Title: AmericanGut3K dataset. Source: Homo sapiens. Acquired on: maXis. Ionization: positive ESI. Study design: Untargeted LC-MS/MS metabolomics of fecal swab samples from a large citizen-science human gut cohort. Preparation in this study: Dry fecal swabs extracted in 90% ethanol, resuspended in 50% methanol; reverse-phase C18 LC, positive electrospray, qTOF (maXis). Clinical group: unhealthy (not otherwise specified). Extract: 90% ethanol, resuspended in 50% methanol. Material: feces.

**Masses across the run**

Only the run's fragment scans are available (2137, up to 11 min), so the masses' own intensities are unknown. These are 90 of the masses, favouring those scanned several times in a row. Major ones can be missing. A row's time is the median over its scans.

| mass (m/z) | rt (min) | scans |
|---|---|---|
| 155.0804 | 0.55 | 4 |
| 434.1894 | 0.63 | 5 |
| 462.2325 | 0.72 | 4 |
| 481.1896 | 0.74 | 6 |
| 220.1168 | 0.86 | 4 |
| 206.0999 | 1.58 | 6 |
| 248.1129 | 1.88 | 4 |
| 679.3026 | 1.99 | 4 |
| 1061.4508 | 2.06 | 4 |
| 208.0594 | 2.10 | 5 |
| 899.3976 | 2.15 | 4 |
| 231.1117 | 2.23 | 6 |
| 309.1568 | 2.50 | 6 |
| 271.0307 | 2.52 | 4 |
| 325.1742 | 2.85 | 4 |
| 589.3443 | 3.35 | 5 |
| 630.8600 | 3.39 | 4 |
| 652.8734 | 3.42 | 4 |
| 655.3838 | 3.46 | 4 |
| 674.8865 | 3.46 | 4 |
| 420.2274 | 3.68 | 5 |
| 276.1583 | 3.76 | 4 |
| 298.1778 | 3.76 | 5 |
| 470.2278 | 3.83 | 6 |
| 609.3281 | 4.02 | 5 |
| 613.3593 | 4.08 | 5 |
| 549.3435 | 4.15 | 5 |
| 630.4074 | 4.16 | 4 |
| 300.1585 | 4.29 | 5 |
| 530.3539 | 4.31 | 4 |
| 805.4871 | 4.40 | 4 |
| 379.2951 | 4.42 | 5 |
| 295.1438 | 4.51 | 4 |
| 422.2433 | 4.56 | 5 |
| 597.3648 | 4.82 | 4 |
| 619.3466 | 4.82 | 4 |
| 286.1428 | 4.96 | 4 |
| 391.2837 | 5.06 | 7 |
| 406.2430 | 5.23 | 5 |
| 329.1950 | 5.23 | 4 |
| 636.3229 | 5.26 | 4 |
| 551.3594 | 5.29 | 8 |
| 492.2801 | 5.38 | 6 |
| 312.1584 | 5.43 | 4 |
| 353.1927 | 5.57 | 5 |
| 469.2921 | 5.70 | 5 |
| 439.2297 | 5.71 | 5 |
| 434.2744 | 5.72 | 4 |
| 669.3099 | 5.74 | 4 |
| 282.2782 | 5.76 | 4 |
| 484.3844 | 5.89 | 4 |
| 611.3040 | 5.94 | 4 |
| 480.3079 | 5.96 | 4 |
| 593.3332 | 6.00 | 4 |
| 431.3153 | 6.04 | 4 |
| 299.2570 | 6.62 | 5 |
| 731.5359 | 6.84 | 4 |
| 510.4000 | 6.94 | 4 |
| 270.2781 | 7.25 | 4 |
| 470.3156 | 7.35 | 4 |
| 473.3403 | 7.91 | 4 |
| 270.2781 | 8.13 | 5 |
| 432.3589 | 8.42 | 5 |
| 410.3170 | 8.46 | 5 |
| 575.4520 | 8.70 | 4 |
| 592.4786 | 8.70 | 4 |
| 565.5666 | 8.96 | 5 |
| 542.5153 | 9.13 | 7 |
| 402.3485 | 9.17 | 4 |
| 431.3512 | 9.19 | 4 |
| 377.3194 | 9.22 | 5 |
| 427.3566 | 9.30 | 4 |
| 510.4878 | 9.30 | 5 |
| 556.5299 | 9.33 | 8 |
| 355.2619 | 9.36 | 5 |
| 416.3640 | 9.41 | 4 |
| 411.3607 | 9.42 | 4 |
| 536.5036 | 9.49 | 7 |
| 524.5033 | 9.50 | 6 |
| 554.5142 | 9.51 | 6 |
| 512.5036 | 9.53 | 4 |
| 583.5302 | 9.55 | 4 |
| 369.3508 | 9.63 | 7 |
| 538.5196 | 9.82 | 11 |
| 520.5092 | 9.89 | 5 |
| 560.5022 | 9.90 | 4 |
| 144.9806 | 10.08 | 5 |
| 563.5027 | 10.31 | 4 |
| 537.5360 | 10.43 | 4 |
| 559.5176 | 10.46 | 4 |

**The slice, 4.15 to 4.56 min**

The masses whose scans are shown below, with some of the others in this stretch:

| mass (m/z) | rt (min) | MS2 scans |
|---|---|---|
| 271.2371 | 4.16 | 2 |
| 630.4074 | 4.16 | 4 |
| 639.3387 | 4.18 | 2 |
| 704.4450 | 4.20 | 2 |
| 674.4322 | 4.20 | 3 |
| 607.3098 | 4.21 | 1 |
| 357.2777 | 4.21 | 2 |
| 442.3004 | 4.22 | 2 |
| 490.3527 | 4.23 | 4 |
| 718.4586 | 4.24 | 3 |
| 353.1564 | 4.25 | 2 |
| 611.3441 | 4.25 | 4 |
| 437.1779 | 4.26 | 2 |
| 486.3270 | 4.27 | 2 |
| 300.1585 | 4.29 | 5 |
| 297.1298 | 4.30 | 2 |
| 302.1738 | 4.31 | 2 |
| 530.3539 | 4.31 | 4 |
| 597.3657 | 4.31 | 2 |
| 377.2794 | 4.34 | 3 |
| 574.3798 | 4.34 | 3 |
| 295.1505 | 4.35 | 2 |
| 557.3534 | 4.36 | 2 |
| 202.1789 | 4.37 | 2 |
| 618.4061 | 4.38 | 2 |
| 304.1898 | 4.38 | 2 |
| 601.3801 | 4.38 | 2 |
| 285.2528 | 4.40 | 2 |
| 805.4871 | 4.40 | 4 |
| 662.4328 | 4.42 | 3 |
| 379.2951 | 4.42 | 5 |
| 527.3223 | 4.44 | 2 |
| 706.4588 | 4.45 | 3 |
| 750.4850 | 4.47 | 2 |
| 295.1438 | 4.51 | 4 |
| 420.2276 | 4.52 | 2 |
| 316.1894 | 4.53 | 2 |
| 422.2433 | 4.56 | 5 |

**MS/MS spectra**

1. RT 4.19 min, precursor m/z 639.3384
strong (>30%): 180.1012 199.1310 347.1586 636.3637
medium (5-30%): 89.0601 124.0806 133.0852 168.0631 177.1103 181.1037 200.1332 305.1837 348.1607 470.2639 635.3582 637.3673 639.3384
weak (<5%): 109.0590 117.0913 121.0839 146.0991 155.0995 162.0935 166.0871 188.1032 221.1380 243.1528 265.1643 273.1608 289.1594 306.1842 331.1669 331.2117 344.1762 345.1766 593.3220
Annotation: C34H47N4O8+; most likely C34H46N4O8 as [M+H]+. No structure assigned. A better scan would help confirm this. Estimated probability 0.72.
Peaks: 117.0913 C6H13O2+; 180.1012 C10H14NO2+; 199.1310 C11H19O3+; 305.1837 C17H25N2O3+; 347.1586 C18H23N2O5+; 470.2639 C26H36N3O5+; 639.3384 C34H47N4O8+ precursor

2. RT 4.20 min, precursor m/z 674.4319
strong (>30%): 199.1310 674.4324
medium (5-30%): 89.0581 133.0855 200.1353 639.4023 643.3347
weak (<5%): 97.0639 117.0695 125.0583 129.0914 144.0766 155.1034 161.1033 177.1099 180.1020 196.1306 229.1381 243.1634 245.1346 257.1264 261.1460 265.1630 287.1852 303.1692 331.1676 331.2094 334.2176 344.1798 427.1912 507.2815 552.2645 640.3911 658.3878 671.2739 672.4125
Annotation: Best ion formula, uncertain: C31H64NO14+. Estimated probability 0.79.
Peaks: 133.0855 C6H13O3+; 199.1310 C11H19O3+; 674.4324 C31H64NO14+ precursor

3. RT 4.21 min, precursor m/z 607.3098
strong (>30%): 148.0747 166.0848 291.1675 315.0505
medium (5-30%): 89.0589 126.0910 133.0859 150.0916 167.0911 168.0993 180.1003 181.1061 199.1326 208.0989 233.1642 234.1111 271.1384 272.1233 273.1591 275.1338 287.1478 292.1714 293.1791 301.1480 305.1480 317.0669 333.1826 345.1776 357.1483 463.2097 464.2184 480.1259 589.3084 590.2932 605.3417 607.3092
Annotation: Best ion formula, uncertain: C33H43N4O7+. Estimated probability 0.83. Class: Tetrapyrroles and derivatives.
Peaks: 126.0910 C7H12NO+; 148.0747 C9H10NO+; 166.0848 C9H12NO2+; 168.0993 C7H12N4O+•; 180.1003 C10H14NO2+; 199.1326 C11H19O3+; 233.1642 C14H21N2O+; 234.1111 C13H16NO3+; 271.1384 C11H19N4O4+; 272.1233 C11H18N3O5+; 273.1591 C16H21N2O2+; 275.1338 C10H19N4O5+; 291.1675 C16H23N2O3+; 293.1791 C11H25N4O5+; 301.1480 C12H21N4O5+; 305.1480 C16H21N2O4+; 333.1826 C23H25O2+; 345.1776 C19H25N2O4+; 357.1483 C24H21O3+; 463.2097 C28H31O6+; 464.2184 C31H30NO3+; 607.3092 C33H43N4O7+ precursor

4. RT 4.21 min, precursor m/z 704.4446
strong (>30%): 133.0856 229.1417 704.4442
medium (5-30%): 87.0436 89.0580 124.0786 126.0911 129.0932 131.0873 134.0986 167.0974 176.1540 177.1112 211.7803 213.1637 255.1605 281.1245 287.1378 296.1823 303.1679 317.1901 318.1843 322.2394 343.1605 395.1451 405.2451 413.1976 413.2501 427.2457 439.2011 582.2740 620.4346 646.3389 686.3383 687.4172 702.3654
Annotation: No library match. Tentative formulas, best first: C38H62N3O9+ 0.17; C36H63N3NaO9+ 0.09. Losses from the precursor: NH3 to 687.4172. By mass alone: 133.0856 C6H13O3+, 126.0911 C7H12NO+, 87.0436 C4H7O2+. Often a marker: 133.0856 (polyethylene glycol unit); isomers are possible.

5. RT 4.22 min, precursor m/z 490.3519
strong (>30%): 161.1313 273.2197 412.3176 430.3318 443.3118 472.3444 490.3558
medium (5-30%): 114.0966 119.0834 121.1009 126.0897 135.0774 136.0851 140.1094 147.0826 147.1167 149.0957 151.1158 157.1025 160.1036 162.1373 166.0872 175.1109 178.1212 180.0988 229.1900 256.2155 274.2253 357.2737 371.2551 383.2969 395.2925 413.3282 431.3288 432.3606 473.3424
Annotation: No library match. No confident formula. By mass alone: 161.1313 C12H17+, 149.0957 C10H13O+, 147.1167 C11H15+, 121.1009 C9H13+.

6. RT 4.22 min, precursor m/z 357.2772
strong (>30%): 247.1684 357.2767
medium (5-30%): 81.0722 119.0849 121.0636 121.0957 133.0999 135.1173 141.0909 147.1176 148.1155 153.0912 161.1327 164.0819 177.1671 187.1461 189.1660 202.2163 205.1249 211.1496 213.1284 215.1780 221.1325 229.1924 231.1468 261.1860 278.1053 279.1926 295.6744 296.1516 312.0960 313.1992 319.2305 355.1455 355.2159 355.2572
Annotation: Best ion formula, uncertain: C24H37O2+.

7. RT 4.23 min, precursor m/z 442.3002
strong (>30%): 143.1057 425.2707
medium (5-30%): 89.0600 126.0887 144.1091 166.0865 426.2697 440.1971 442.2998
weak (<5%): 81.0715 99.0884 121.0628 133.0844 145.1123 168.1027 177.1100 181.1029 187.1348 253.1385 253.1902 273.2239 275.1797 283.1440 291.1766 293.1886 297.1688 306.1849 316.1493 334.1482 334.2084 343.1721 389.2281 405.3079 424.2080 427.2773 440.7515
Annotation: Best ion formula, uncertain: C20H44NO9+. Another ion of the same compound would help confirm this. Estimated probability 0.70.
Peaks: 89.0600 C4H9O2+; 133.0844 C6H13O3+; 143.1057 C8H15O2+; 425.2707 C20H41O9+ (NH3 lost); 426.2697 C19H40NO9+ (CH4 lost); 442.2998 C20H44NO9+ precursor

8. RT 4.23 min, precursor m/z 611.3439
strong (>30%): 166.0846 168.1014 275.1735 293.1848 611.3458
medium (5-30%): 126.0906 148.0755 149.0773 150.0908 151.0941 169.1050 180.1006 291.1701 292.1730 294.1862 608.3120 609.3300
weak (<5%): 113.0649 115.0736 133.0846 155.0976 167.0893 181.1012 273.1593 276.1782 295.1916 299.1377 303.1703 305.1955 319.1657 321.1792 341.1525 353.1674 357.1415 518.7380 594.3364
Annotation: C33H47N4O7+; most likely C33H46N4O7 as [M+H]+. No structure assigned. Estimated probability 0.81.
Peaks: 126.0906 C7H12NO+; 148.0755 C9H10NO+; 150.0908 C9H12NO+; 166.0846 C9H12NO2+; 168.1014 C9H14NO2+; 180.1006 C10H14NO2+; 273.1593 C16H21N2O2+; 275.1735 C16H23N2O2+; 291.1701 C16H23N2O3+; 293.1848 C16H25N2O3+; 611.3458 C33H47N4O7+ precursor

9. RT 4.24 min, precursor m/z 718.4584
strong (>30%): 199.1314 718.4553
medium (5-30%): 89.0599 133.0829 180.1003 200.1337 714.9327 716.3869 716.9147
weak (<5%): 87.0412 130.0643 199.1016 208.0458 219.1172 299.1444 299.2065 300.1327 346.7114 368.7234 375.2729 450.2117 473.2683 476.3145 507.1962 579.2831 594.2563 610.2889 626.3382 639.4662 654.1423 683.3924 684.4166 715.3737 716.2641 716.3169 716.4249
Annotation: Best ion formula, uncertain: C33H68NO15+. A better scan would help confirm this. Estimated probability 0.81.
Peaks: 89.0599 C4H9O2+; 180.1003 C10H14NO2+; 199.1314 C11H19O3+; 718.4553 C33H68NO15+ precursor

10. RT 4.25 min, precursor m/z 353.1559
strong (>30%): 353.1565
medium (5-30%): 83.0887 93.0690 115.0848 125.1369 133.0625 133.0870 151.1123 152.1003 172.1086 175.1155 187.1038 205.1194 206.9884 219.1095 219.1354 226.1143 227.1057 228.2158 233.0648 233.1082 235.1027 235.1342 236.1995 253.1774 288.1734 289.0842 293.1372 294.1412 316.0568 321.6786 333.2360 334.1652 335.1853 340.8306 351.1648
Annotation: Best ion formula, uncertain: C16H26NaO7+.

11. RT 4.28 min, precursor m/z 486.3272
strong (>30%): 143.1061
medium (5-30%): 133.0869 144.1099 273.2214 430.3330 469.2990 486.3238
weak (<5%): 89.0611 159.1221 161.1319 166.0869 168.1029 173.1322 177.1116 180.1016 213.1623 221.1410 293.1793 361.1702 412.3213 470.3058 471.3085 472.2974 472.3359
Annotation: [M+NH4]+ of C22H44O10; best candidate, uncertain: CCCCCC(=O)OCCOCCOCCOCCOCCOCCOCCOCCO. Estimated probability 0.56.
Structure candidates for C22H44O10 [M+NH4]+, most likely first: CCCCCC(=O)OCCOCCOCCOCCOCCOCCOCCOCCO: 0.56; none of these: 0.44
Peaks: 143.1061 C8H15O2+; 469.2990 C22H45O10+ (NH3 lost); 486.3238 C22H48NO10+ precursor

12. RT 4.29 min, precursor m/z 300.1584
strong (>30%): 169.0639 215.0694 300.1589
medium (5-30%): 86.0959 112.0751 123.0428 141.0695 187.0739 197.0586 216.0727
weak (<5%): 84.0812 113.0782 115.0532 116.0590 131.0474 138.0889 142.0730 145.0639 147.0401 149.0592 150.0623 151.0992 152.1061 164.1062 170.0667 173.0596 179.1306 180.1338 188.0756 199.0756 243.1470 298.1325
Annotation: [M+H]+ of C18H21NO3; best candidate, uncertain: O=C(C=CC=CC=Cc1ccc(O)c(O)c1)N1CCCCC1. Estimated probability 0.66.
Structure candidates for C18H21NO3 [M+H]+, most likely first: O=C(C=CC=CC=Cc1ccc(O)c(O)c1)N1CCCCC1: 0.66; none of these: 0.34
Peaks: 84.0812 C5H10N+; 86.0959 C5H12N+; 112.0751 C6H10NO+; 115.0532 C9H7+; 123.0428 C7H7O2+; 141.0695 C11H9+; 149.0592 C9H9O2+; 152.1061 C9H14NO+; 164.1062 C10H14NO+; 169.0639 C12H9O+; 173.0596 C11H9O2+; 179.1306 C11H17NO+•; 187.0739 C12H11O2+; 197.0586 C13H9O2+; 215.0694 C13H11O3+ (C5H11N lost); 300.1589 C18H22NO3+ precursor

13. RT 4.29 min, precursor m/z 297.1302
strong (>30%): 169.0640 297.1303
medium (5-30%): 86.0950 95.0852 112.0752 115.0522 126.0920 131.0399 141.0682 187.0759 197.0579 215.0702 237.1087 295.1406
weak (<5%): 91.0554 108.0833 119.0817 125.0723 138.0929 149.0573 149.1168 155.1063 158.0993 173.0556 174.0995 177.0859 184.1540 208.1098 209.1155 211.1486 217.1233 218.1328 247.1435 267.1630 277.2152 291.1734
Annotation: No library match. No confident formula. Losses from the precursor: C2H4O2 to 237.1087. By mass alone: 155.1063 C9H15O2+, 149.1168 C7H17O3+, 112.0752 C6H10NO+, 95.0852 C7H11+.

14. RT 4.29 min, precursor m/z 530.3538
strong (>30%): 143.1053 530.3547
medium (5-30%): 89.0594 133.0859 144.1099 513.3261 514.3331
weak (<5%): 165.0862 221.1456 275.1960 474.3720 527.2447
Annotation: [M+NH4]+ of C24H48O11; best candidate, uncertain: CCCCCC(=O)OCCOCCOCCOCCOCCOCCOCCOCCOCCO. Estimated probability 0.69. Class: Fatty Acyls.
Structure candidates for C24H48O11 [M+NH4]+, most likely first: CCCCCC(=O)OCCOCCOCCOCCOCCOCCOCCOCCOCCO: 0.69; none of these: 0.31
Peaks: 89.0594 C4H9O2+; 133.0859 C6H13O3+; 143.1053 C8H15O2+; 513.3261 C24H49O11+ (NH3 lost); 530.3547 C24H52NO11+ precursor

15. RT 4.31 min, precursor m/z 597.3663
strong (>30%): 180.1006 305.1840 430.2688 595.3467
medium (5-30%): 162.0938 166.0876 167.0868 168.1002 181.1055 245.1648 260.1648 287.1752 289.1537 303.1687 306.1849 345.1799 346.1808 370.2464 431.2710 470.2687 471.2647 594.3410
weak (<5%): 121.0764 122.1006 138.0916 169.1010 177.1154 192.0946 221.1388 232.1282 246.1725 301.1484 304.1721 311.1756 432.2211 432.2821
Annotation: [M+H]+ of C33H48N4O6; best candidate, uncertain: Stercobilinogen, CCC1C(=O)NC(Cc2[nH]c(Cc3[nH]c(CC4NC(=O)C(C)C4CC)c(C)c3CCC(=O)O)c(CCC(=O)O)c2C)C1C. Estimated probability 0.69.
Structure candidates for C33H48N4O6 [M+H]+, most likely first: Stercobilinogen, CCC1C(=O)NC(Cc2[nH]c(Cc3[nH]c(CC4NC(=O)C(C)C4CC)c(C)c3CCC(=O)O)c(CCC(=O)O)c2C)C1C: 0.69; none of these: 0.31
Peaks: 138.0916 C8H12NO+; 168.1002 C9H14NO2+; 180.1006 C10H14NO2+; 232.1282 C9H18N3O4+; 245.1648 C15H21N2O+; 287.1752 C17H23N2O2+; 289.1537 C16H21N2O3+; 303.1687 C17H23N2O3+; 305.1840 C17H25N2O3+; 345.1799 C19H25N2O4+; 370.2464 C22H32N3O2+; 430.2688 C24H36N3O4+; 432.2821 C24H38N3O4+; 470.2687 C31H36NO3+

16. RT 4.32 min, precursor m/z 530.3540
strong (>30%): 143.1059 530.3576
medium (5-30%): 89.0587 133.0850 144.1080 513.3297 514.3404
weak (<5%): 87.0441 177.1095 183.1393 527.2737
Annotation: C24H52NO11+; most likely C24H48O11 as [M+NH4]+. No structure assigned. Estimated probability 0.91. Class: Fatty Acyls. A better scan would help confirm this.
Structure candidates for C24H48O11 [M+NH4]+, most likely first: CCCCCC(=O)OCCOCCOCCOCCOCCOCCOCCOCCOCCO: 0.39; CCC(C)CC(=O)OCCOCCOCCOCCOCCOCCOCCOCCOCCO (in silico): 0.06; none of these: 0.55
Peaks: 89.0587 C4H9O2+; 133.0850 C6H13O3+; 143.1059 C8H15O2+

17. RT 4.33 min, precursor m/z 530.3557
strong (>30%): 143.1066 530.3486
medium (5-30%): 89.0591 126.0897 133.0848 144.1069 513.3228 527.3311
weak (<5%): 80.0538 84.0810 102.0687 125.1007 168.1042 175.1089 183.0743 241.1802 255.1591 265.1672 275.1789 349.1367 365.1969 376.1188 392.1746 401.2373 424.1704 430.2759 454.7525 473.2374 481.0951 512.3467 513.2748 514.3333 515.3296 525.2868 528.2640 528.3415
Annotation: [M+NH4]+ of C24H48O11; best candidate, uncertain: CCCCCC(=O)OCCOCCOCCOCCOCCOCCOCCOCCOCCO. Estimated probability 0.67. Class: Fatty Acyls.
Structure candidates for C24H48O11 [M+NH4]+, most likely first: CCCCCC(=O)OCCOCCOCCOCCOCCOCCOCCOCCOCCO: 0.67; none of these: 0.33
Peaks: 89.0591 C4H9O2+; 133.0848 C6H13O3+; 143.1066 C8H15O2+; 513.3228 C24H49O11+ (NH3 lost); 530.3486 C24H52NO11+ precursor

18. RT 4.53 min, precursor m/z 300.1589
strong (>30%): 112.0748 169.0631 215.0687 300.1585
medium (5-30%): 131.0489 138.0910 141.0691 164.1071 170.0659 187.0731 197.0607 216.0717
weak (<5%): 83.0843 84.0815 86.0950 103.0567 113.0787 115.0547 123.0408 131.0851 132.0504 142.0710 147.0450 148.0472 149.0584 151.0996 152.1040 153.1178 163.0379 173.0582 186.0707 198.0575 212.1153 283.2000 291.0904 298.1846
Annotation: [M+H]+ of C18H21NO3; best candidate, uncertain: O=C(C=CC=CC=Cc1ccc(O)c(O)c1)N1CCCCC1. Estimated probability 0.54.
Structure candidates for C18H21NO3 [M+H]+, most likely first: O=C(C=CC=CC=Cc1ccc(O)c(O)c1)N1CCCCC1: 0.54; none of these: 0.46
Peaks: 86.0950 C5H12N+; 112.0748 C6H10NO+; 131.0489 C9H7O+; 138.0910 C8H12NO+; 141.0691 C11H9+; 149.0584 C9H9O2+; 164.1071 C10H14NO+; 169.0631 C12H9O+; 173.0582 C11H9O2+; 215.0687 C13H11O3+ (C5H11N lost); 300.1585 C18H22NO3+ precursor

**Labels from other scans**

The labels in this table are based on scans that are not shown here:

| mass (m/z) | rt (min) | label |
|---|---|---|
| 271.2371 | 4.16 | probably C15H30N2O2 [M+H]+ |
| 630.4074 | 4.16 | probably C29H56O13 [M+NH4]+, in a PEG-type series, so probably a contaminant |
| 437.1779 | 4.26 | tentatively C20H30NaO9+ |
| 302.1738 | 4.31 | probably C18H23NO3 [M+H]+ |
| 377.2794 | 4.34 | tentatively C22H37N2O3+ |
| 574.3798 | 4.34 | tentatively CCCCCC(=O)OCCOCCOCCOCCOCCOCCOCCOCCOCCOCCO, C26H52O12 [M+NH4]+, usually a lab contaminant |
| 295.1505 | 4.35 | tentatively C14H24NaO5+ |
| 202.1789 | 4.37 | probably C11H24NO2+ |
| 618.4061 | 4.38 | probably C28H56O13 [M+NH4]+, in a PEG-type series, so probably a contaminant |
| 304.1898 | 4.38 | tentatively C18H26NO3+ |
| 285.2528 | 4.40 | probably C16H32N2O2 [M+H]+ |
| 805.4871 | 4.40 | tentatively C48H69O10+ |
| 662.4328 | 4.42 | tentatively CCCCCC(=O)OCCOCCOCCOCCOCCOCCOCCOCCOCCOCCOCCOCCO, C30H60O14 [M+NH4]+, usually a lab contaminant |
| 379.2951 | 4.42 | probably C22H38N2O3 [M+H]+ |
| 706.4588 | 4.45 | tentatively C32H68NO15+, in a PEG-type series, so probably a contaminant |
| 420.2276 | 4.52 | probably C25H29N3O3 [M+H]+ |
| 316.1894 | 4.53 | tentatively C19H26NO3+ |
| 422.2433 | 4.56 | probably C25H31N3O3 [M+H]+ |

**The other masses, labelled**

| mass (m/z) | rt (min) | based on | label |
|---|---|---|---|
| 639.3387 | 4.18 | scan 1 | probably C34H46N4O8 [M+H]+ |
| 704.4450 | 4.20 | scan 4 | unknown |
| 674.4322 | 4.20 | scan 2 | tentatively C31H64NO14+, in a PEG-type series, so probably a contaminant |
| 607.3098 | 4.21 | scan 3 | tentatively C33H43N4O7+ |
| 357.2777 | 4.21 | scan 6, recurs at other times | tentatively C24H37O2+ (perhaps background, or a peak's tail) |
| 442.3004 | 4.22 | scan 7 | tentatively C20H44NO9+, in a PEG-type series, so probably a contaminant |
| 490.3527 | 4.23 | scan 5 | unknown |
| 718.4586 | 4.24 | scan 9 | tentatively C33H68NO15+, in a PEG-type series, so probably a contaminant |
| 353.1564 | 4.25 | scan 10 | tentatively C16H26NaO7+ |
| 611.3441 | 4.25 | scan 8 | probably C33H46N4O7 [M+H]+ |
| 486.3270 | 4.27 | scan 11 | tentatively CCCCCC(=O)OCCOCCOCCOCCOCCOCCOCCOCCO, C22H44O10 [M+NH4]+, usually a lab contaminant |
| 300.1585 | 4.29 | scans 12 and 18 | tentatively O=C(C=CC=CC=Cc1ccc(O)c(O)c1)N1CCCCC1, C18H21NO3 [M+H]+ |
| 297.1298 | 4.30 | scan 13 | unknown |
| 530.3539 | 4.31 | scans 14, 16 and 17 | tentatively CCCCCC(=O)OCCOCCOCCOCCOCCOCCOCCOCCOCCO, C24H48O11 [M+NH4]+, usually a lab contaminant |
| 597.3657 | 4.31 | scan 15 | tentatively Stercobilinogen, C33H48N4O6 [M+H]+ |
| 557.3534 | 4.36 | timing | probably [M+H]+ of the molecule that gives 574.3798 (tentatively CCCCCC(=O)OCCOCCOCCOCCOCCOCCOCCOCCOCCOCCO), usually a lab contaminant |
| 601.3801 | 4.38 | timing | probably [M+H]+ of the molecule that gives 618.4061 (C28H56O13), in a PEG-type series, so probably a contaminant |
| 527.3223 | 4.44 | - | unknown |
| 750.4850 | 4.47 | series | probably a PEG-type polymer or detergent, one of a series with steps of C2H4O |
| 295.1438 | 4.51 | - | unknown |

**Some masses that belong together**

- At 4.34 min, 2 masses probably come from one molecule, tentatively CCCCCC(=O)OCCOCCOCCOCCOCCOCCOCCOCCOCCOCCO (C26H52O12), usually a lab contaminant: 574.3798 [M+NH4]+ and 557.3534 [M+H]+.
- At 4.38 min, 2 masses probably come from one molecule, C28H56O13, in a PEG-type series, so probably a contaminant: 618.4061 [M+NH4]+ and 601.3801 [M+H]+.